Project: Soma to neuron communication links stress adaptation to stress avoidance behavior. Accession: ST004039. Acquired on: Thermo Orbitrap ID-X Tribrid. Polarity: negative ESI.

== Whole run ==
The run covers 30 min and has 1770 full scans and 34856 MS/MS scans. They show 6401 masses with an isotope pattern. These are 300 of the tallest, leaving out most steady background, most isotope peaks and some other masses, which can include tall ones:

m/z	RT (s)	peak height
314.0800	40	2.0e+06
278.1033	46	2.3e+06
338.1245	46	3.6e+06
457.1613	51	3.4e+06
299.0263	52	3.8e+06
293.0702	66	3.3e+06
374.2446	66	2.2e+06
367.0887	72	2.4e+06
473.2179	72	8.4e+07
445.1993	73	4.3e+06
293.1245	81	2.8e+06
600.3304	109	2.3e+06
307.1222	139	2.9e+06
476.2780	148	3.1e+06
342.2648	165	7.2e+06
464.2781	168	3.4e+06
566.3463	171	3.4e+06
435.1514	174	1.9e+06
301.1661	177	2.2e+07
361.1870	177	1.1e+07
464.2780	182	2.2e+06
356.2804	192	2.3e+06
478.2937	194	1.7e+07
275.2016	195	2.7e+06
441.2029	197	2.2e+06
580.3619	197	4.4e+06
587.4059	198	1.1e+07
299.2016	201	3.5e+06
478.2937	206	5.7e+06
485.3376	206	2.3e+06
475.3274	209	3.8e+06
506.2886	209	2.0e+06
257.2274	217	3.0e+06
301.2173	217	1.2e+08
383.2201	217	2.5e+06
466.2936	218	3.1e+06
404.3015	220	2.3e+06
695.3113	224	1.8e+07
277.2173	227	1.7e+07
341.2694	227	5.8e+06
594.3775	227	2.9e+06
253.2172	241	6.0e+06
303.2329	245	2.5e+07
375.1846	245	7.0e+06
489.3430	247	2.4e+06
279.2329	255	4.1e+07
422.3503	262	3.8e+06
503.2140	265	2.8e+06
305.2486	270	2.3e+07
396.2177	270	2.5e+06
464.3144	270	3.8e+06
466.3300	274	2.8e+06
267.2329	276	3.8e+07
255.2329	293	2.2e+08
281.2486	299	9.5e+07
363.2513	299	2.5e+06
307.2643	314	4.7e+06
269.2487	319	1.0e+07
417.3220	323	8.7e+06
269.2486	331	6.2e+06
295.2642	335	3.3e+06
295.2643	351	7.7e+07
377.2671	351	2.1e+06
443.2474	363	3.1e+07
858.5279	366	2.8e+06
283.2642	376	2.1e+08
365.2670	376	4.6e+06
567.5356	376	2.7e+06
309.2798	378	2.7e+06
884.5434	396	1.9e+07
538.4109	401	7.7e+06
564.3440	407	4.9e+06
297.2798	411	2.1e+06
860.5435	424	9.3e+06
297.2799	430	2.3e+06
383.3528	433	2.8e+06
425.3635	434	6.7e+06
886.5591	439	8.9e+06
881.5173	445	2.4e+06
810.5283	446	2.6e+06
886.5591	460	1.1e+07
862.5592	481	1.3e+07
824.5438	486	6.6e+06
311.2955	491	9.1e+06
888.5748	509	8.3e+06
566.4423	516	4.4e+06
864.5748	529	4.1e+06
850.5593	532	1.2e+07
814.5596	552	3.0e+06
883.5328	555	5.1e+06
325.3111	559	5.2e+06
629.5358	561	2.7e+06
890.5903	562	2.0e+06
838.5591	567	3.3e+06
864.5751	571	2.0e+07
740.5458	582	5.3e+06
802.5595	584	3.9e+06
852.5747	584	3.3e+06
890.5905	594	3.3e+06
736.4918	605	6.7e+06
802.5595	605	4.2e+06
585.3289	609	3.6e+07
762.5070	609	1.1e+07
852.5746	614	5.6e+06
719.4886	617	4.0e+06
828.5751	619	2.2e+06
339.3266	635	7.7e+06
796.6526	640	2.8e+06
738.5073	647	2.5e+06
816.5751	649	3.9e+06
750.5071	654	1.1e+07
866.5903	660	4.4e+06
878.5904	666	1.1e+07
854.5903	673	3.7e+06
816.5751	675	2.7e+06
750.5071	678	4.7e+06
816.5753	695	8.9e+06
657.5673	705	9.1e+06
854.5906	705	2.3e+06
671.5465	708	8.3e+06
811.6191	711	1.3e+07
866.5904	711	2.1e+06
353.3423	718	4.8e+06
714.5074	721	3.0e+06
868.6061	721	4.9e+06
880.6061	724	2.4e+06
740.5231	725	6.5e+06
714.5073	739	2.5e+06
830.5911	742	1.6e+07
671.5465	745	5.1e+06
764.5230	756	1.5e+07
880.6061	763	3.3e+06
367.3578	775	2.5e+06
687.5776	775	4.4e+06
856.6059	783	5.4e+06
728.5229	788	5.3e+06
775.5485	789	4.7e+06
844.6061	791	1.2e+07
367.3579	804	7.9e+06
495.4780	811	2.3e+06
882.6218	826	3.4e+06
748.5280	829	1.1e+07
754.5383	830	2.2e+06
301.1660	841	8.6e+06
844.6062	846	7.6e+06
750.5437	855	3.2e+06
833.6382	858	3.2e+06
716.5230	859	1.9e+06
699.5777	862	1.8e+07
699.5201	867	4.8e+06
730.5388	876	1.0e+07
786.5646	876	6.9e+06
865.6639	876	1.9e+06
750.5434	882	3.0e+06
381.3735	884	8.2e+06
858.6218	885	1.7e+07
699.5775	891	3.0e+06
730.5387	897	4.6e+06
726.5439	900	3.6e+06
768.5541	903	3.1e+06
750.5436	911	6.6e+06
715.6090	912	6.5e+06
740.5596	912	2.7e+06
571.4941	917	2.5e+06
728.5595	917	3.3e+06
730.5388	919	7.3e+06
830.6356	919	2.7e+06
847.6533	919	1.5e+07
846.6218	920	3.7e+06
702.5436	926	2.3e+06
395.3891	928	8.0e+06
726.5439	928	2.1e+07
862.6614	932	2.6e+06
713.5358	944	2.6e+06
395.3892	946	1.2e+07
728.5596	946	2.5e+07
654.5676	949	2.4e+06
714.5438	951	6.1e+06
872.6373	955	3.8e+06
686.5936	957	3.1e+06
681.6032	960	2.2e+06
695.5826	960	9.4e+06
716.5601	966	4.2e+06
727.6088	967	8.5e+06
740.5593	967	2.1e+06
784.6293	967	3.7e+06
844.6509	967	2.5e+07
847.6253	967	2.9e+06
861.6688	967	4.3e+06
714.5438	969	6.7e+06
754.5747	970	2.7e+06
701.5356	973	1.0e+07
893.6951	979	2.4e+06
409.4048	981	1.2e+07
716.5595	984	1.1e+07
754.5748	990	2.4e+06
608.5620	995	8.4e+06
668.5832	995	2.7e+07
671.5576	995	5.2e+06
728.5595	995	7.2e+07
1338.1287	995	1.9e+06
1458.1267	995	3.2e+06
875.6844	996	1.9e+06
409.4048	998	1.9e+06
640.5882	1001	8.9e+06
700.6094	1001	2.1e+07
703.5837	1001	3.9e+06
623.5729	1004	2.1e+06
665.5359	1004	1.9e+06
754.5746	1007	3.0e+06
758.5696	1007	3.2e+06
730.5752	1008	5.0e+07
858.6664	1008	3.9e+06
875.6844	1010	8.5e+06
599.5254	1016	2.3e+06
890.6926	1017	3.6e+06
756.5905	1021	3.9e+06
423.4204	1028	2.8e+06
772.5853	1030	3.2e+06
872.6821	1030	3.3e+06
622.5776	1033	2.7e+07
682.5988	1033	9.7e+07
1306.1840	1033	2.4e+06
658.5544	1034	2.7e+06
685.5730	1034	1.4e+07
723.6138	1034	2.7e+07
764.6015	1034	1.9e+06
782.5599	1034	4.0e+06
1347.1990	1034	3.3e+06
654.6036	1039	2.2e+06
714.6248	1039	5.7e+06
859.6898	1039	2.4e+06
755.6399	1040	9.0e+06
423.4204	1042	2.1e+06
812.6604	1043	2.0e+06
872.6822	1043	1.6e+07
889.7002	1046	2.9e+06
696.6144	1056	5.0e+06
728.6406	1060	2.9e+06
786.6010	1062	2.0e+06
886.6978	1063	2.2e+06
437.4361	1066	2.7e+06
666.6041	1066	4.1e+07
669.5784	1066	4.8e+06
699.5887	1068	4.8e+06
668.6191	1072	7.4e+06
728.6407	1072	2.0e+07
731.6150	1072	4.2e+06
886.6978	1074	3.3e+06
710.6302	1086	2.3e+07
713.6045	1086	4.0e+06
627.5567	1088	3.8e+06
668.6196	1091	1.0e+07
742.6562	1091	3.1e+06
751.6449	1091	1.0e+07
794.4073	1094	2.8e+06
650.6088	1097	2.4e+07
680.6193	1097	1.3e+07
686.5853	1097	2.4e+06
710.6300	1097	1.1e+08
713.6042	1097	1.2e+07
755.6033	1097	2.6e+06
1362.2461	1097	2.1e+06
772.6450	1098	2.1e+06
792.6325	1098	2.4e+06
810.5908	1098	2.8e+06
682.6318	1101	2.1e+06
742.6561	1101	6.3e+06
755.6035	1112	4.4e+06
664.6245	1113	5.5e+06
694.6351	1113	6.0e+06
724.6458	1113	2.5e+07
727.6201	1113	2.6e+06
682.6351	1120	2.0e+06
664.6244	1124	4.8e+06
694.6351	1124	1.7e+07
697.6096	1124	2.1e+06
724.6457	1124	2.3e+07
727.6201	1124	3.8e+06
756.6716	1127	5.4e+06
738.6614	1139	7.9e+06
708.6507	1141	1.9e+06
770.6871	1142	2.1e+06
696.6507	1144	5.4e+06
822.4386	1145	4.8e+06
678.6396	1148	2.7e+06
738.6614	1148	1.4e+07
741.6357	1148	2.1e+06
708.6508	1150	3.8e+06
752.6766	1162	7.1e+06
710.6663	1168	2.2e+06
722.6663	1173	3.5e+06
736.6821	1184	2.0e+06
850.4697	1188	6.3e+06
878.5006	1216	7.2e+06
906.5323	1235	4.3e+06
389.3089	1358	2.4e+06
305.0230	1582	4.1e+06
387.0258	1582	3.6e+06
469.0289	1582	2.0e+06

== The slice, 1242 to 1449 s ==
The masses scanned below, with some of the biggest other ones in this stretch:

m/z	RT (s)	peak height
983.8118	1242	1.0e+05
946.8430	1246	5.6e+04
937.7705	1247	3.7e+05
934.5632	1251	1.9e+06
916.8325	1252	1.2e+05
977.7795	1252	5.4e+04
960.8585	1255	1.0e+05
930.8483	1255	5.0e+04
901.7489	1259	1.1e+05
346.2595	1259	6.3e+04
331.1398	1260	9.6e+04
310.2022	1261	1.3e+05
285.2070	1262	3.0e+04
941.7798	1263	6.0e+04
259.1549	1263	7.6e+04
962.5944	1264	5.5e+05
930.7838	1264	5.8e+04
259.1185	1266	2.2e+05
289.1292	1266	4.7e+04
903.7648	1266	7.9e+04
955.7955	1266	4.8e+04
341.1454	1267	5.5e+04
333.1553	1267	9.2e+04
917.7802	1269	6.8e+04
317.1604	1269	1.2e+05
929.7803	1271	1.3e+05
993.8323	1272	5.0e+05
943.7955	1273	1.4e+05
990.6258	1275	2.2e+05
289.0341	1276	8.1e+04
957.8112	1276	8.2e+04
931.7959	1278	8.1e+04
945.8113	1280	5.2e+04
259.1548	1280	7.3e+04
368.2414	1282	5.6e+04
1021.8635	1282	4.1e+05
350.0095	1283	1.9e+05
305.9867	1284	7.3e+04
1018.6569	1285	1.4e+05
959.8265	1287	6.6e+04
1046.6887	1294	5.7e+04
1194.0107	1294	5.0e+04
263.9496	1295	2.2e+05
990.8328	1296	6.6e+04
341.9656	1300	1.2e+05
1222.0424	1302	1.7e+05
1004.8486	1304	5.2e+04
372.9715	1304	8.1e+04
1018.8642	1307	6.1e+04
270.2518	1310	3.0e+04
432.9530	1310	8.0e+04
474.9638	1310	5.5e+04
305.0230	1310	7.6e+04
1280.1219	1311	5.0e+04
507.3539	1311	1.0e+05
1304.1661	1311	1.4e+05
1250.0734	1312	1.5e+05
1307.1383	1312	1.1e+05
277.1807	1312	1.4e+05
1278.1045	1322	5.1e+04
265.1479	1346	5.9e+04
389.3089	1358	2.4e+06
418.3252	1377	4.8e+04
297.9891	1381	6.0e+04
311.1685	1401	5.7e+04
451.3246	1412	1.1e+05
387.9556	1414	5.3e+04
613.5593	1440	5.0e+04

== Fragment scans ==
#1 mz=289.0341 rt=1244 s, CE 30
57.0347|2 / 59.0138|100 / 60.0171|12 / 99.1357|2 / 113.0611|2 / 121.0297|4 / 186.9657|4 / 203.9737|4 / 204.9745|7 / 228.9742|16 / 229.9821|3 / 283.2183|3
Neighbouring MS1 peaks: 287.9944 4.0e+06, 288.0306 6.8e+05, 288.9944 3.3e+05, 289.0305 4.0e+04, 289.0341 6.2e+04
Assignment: Not annotated. The spectrum may be mixed.

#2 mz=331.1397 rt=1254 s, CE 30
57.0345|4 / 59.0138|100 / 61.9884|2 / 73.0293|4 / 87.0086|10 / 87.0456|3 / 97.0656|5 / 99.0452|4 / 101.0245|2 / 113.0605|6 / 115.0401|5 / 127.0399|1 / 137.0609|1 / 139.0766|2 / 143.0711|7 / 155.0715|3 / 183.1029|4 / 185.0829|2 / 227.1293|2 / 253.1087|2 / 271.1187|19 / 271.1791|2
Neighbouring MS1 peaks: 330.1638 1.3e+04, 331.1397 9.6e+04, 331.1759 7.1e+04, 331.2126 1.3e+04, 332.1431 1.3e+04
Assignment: Composition C15H23O8-; not identified further.
Annotated peaks:
- 59.0138 C2H3O2-
- 73.0293 C3H5O2-
- 87.0086 C3H3O3-
- 97.0656 C6H9O-
- 99.0452 C5H7O2-
- 113.0605 C6H9O2-
- 115.0401 C5H7O3-
- 143.0711 C7H11O3-
- 183.1029 C10H15O3-
- 271.1187 C13H19O6- loss of C2H4O2

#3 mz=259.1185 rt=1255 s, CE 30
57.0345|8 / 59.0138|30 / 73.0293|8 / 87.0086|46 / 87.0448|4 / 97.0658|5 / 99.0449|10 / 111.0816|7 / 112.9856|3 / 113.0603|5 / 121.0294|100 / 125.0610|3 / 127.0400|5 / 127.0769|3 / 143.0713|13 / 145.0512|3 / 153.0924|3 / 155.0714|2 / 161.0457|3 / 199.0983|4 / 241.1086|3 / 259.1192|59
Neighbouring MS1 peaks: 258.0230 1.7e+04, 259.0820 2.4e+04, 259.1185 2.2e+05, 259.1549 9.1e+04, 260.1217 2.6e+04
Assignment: Composition C12H19O6-; not identified further.
Annotated peaks:
- 57.0345 C3H5O-
- 59.0138 C2H3O2-
- 73.0293 C3H5O2-
- 87.0086 C3H3O3-
- 97.0658 C6H9O-
- 99.0449 C5H7O2-
- 111.0816 C7H11O-
- 113.0603 C6H9O2-
- 121.0294 C7H5O2-
- 127.0400 C6H7O3-
- 143.0713 C7H11O3-
- 259.1192 precursor

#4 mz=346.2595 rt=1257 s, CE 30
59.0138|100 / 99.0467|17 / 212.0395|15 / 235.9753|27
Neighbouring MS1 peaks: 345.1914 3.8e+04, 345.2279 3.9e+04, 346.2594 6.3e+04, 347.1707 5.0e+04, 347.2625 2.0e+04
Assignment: Composition C18H36NO5-; not identified further.
Annotated peaks:
- 59.0138 C2H3O2-

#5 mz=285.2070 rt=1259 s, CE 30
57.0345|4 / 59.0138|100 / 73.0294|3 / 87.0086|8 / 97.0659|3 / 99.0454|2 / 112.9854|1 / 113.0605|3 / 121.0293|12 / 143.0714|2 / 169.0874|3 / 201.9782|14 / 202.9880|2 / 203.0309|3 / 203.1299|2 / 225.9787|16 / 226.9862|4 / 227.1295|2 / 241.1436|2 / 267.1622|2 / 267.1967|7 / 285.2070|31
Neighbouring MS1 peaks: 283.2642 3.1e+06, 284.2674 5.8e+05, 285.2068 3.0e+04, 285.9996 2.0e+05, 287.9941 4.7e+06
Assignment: Composition C16H29O4-; not identified further.
Annotated peaks:
- 57.0345 C3H5O-
- 59.0138 C2H3O2-
- 87.0086 C3H3O3-
- 121.0293 C7H5O2-
- 267.1967 C16H27O3- loss of H2O
- 285.2070 precursor

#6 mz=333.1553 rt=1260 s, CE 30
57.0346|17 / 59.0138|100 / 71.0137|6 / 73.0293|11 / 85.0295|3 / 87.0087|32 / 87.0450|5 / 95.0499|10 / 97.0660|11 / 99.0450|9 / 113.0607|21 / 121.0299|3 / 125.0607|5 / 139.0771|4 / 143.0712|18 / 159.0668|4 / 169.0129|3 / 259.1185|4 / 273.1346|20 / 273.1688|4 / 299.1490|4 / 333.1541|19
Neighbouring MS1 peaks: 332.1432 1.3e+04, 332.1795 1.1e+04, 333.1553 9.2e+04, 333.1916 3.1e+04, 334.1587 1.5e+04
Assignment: Composition C15H25O8-; not identified further.
Annotated peaks:
- 57.0346 C3H5O-
- 59.0138 C2H3O2-
- 71.0137 C3H3O2-
- 73.0293 C3H5O2-
- 87.0087 C3H3O3-
- 87.0450 C4H7O2-
- 95.0499 C6H7O-
- 97.0660 C6H9O-
- 99.0450 C5H7O2-
- 113.0607 C6H9O2-
- 125.0607 C7H9O2-
- 143.0712 C7H11O3-
- 273.1346 C13H21O6- loss of C2H4O2
- 333.1541 precursor

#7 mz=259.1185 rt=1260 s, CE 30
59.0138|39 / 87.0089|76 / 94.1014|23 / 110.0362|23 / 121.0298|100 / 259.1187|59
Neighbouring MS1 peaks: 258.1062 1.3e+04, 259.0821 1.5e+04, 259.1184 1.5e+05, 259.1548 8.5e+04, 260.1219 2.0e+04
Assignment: Composition C12H19O6-; not identified further.
Annotated peaks:
- 59.0138 C2H3O2-
- 87.0089 C3H3O3-
- 121.0298 C7H5O2-
- 259.1187 precursor
Possible structures for C12H20O6 [M-H]- (probability):
- 8-[(2S,4S)-2,4-dihydroxy-3-oxooxolan-2-yl]octanoic acid, O=C(O)CCCCCCCC1(O)OCC(O)C1=O 0.09
- 2,4-dihydroxy-2,4-dimethyl-3,5-dioxodecanoic acid, CCCCCC(=O)C(C)(O)C(=O)C(C)(O)C(=O)O 0.05
- 2-heptan-3-yl-1,3-dioxolane-4,5-dicarboxylic acid, CCCCC(CC)C1OC(C(=O)O)C(C(=O)O)O1 0.04
- not listed 0.82

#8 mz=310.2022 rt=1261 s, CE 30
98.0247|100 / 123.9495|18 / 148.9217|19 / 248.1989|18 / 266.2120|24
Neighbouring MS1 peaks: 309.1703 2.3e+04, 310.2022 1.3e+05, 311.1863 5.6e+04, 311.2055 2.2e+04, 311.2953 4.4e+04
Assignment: Best ion formula, uncertain: C17H28NO4-.
Annotated peaks:
- 98.0247 C4H4NO2-
- 266.2120 C16H28NO2- loss of CO2

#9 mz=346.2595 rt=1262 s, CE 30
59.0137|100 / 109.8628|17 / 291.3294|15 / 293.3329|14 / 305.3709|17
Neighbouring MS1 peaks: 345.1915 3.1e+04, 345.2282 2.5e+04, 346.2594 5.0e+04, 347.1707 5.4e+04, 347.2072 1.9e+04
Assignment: Composition C18H36NO5-; not identified further.
Annotated peaks:
- 59.0137 C2H3O2-

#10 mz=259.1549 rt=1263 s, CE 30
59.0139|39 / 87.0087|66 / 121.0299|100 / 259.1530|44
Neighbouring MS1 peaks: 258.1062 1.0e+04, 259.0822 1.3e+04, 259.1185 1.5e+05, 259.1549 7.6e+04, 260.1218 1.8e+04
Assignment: Composition C13H23O5-; not identified further.
Annotated peaks:
- 59.0139 C2H3O2-
- 87.0087 C3H3O3-
- 121.0299 C7H5O2-
- 259.1530 precursor

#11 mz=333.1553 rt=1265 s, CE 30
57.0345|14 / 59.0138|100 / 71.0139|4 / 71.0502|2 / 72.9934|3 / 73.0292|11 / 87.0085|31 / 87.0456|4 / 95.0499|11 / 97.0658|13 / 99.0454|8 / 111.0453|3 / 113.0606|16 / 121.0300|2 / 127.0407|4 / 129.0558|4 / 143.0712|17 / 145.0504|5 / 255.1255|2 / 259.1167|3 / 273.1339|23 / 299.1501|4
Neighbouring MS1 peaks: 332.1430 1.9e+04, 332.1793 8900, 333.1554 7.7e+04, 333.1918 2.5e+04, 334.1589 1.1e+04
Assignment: Composition C15H25O8-; not identified further.
Annotated peaks:
- 57.0345 C3H5O-
- 59.0138 C2H3O2-
- 73.0292 C3H5O2-
- 87.0085 C3H3O3-
- 87.0456 C4H7O2-
- 95.0499 C6H7O-
- 97.0658 C6H9O-
- 99.0454 C5H7O2-
- 113.0606 C6H9O2-
- 143.0712 C7H11O3-
- 145.0504 C6H9O4-
- 273.1339 C13H21O6- loss of C2H4O2

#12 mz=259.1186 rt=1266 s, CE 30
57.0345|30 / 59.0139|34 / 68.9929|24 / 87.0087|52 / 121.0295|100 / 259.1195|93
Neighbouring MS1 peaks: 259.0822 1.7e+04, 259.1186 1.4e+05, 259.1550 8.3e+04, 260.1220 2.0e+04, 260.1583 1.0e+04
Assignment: Likely formula C12H20O6 ([M-H]-, ion C12H19O6-).
Annotated peaks:
- 57.0345 C3H5O-
- 59.0139 C2H3O2-
- 87.0087 C3H3O3-
- 121.0295 C7H5O2-
- 259.1195 precursor

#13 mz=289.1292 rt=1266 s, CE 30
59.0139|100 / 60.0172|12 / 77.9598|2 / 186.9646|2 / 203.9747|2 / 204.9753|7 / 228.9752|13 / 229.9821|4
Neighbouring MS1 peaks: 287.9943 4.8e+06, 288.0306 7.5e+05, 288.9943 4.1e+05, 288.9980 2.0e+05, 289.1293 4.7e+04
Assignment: Composition C13H21O7-; not identified further. Another ion of the same compound would help confirm this.
Annotated peaks:
- 59.0139 C2H3O2-

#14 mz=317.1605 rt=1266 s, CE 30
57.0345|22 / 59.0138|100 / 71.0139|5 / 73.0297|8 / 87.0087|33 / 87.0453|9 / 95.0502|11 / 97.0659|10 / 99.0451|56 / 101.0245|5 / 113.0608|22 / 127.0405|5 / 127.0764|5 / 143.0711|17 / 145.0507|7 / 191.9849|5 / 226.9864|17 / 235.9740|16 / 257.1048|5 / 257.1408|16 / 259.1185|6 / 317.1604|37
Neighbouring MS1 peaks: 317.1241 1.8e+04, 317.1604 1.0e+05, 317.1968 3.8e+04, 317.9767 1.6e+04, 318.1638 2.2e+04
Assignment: Composition C15H25O7-; not identified further.
Annotated peaks:
- 57.0345 C3H5O-
- 59.0138 C2H3O2-
- 71.0139 C3H3O2-
- 73.0297 C3H5O2-
- 87.0087 C3H3O3-
- 87.0453 C4H7O2-
- 95.0502 C6H7O-
- 97.0659 C6H9O-
- 99.0451 C5H7O2-
- 101.0245 C4H5O3-
- 113.0608 C6H9O2-
- 127.0405 C6H7O3-
- 127.0764 C7H11O2-
- 143.0711 C7H11O3-
- 145.0507 C6H9O4-
- 259.1185 C12H19O6- loss of C3H6O
- 317.1604 precursor

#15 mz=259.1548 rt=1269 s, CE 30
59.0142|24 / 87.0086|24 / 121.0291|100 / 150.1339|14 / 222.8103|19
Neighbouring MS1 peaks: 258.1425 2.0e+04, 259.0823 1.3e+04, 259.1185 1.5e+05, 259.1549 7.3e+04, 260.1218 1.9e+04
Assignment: Composition C13H23O5-; not identified further.
Annotated peaks:
- 59.0142 C2H3O2-
- 87.0086 C3H3O3-
- 121.0291 C7H5O2-

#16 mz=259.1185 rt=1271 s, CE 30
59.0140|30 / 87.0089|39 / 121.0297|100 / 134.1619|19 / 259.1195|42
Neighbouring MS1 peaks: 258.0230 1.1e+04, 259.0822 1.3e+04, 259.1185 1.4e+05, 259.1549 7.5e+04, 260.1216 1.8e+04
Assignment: Composition C12H19O6-; not identified further.
Annotated peaks:
- 59.0140 C2H3O2-
- 87.0089 C3H3O3-
- 121.0297 C7H5O2-
- 259.1195 precursor

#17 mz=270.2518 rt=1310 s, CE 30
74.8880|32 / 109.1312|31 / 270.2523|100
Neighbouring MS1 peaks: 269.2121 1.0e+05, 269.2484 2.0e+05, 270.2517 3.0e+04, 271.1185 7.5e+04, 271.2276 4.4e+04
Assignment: Best ion formula, uncertain: C17H33O2-. The selected precursor is its M+1 isotope peak. The spectrum may be mixed.

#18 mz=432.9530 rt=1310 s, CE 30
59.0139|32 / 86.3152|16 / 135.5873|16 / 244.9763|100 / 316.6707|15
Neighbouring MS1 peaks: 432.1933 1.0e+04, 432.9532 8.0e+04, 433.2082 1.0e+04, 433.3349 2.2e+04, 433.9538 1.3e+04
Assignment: Likely inorganic or metal-containing ion. A better scan would help confirm this.

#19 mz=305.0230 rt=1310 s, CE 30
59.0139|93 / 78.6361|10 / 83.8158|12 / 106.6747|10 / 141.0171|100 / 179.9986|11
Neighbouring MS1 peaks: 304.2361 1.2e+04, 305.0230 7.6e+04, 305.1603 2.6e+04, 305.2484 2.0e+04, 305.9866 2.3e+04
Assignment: Probably not a sample metabolite as such: salt cluster ion, C8H12O8Na3-. A better scan would help confirm this.

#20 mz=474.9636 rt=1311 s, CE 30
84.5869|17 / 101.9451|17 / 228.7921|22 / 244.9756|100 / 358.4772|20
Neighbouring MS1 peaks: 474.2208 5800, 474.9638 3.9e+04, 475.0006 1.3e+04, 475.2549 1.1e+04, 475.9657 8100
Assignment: Likely inorganic or metal-containing ion. A better scan would help confirm this.

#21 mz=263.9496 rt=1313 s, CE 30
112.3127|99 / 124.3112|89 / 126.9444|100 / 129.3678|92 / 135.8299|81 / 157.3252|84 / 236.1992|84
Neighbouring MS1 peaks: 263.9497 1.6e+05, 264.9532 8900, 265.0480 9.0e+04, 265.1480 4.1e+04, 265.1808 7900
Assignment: Likely inorganic or metal-containing ion. A better scan would help confirm this.

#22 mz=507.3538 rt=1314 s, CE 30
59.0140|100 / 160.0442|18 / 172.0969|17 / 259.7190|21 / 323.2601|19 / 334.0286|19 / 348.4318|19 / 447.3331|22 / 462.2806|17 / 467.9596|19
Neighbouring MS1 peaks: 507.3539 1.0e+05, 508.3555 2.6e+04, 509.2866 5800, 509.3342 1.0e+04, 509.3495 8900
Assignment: Mass differences fit C2H4O2 to 447.3331.

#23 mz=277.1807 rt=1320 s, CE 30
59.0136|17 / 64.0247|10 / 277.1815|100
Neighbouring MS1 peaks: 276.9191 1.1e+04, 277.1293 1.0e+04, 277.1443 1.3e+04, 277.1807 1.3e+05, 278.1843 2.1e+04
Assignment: Best ion formula, uncertain: C17H25O3-. A better scan would help confirm this.
Annotated peaks:
- 59.0136 C2H3O2-
- 277.1815 precursor

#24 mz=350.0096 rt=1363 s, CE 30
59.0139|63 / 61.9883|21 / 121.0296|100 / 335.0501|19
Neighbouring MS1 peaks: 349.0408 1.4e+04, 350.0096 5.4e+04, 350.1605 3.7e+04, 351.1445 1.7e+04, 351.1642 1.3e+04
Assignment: Composition C13H10N3O5P2-; not identified further. A better scan would help confirm this.
Annotated peaks:
- 59.0139 C2H3O2-
- 121.0296 C7H5O2-

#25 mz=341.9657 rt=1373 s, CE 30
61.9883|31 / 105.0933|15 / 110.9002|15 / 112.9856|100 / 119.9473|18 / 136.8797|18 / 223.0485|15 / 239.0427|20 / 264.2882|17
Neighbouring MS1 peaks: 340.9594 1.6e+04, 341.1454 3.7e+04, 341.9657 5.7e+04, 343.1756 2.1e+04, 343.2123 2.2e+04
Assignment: Likely inorganic or metal-containing ion. A better scan would help confirm this.

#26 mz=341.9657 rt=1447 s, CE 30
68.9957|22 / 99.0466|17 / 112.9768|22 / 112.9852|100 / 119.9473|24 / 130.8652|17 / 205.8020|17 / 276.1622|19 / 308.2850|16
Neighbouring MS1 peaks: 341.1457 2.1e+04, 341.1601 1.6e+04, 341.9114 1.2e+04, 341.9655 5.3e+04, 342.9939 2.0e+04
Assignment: Likely inorganic or metal-containing ion.

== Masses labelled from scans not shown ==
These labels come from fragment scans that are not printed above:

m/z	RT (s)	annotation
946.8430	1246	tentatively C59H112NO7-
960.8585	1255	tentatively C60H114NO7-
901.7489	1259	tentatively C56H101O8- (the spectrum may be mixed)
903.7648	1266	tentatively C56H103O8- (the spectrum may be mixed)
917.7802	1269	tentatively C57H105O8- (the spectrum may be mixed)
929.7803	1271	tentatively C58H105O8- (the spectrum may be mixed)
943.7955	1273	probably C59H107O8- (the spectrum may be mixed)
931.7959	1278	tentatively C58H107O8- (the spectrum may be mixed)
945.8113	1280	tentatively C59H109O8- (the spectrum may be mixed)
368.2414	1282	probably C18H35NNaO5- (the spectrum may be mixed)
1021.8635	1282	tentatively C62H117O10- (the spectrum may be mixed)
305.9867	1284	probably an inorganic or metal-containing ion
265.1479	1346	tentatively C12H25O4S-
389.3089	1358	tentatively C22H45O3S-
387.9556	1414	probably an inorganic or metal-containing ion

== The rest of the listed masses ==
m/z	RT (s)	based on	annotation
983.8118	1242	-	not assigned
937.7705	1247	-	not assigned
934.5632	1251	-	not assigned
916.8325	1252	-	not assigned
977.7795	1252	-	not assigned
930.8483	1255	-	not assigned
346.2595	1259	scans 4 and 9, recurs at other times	C18H36NO5- (perhaps background, or a peak's tail)
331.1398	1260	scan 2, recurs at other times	C15H23O8- (perhaps background, or a peak's tail)
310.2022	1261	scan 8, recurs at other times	tentatively C17H28NO4- (perhaps background, or a peak's tail)
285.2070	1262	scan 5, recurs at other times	C16H29O4- (perhaps background, or a peak's tail)
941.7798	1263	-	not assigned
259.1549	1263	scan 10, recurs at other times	C13H23O5- (perhaps background, or a peak's tail)
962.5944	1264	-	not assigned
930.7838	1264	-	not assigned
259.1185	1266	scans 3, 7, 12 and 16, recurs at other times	probably C12H20O6 [M-H]- (perhaps background, or a peak's tail)
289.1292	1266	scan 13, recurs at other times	probably C13H21O7- (perhaps background, or a peak's tail)
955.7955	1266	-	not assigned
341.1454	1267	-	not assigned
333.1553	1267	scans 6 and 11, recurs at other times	C15H25O8- (perhaps background, or a peak's tail)
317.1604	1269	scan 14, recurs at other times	C15H25O7- (perhaps background, or a peak's tail)
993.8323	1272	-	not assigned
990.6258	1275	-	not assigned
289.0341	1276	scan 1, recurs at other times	not assigned (perhaps background, or a peak's tail)
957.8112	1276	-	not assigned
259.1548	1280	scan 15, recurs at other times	C13H23O5- (perhaps background, or a peak's tail)
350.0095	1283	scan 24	probably C13H10N3O5P2-
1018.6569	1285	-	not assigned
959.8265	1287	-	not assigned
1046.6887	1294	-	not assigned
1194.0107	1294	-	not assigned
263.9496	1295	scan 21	probably an inorganic or metal-containing ion
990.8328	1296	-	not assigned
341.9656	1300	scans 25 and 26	probably an inorganic or metal-containing ion
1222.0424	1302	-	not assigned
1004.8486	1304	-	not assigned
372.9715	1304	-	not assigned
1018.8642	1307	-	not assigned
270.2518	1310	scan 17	perhaps an isotope peak of C17H33O2-
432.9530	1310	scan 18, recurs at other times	probably an inorganic or metal-containing ion (perhaps background, or a peak's tail)
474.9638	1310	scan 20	probably an inorganic or metal-containing ion
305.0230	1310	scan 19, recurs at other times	probably a salt cluster ion (perhaps background, or a peak's tail)
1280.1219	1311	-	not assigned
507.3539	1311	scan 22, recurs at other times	not assigned (perhaps background, or a peak's tail)
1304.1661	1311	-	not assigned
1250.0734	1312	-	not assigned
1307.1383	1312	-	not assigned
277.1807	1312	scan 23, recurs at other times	tentatively C17H25O3- (perhaps background, or a peak's tail)
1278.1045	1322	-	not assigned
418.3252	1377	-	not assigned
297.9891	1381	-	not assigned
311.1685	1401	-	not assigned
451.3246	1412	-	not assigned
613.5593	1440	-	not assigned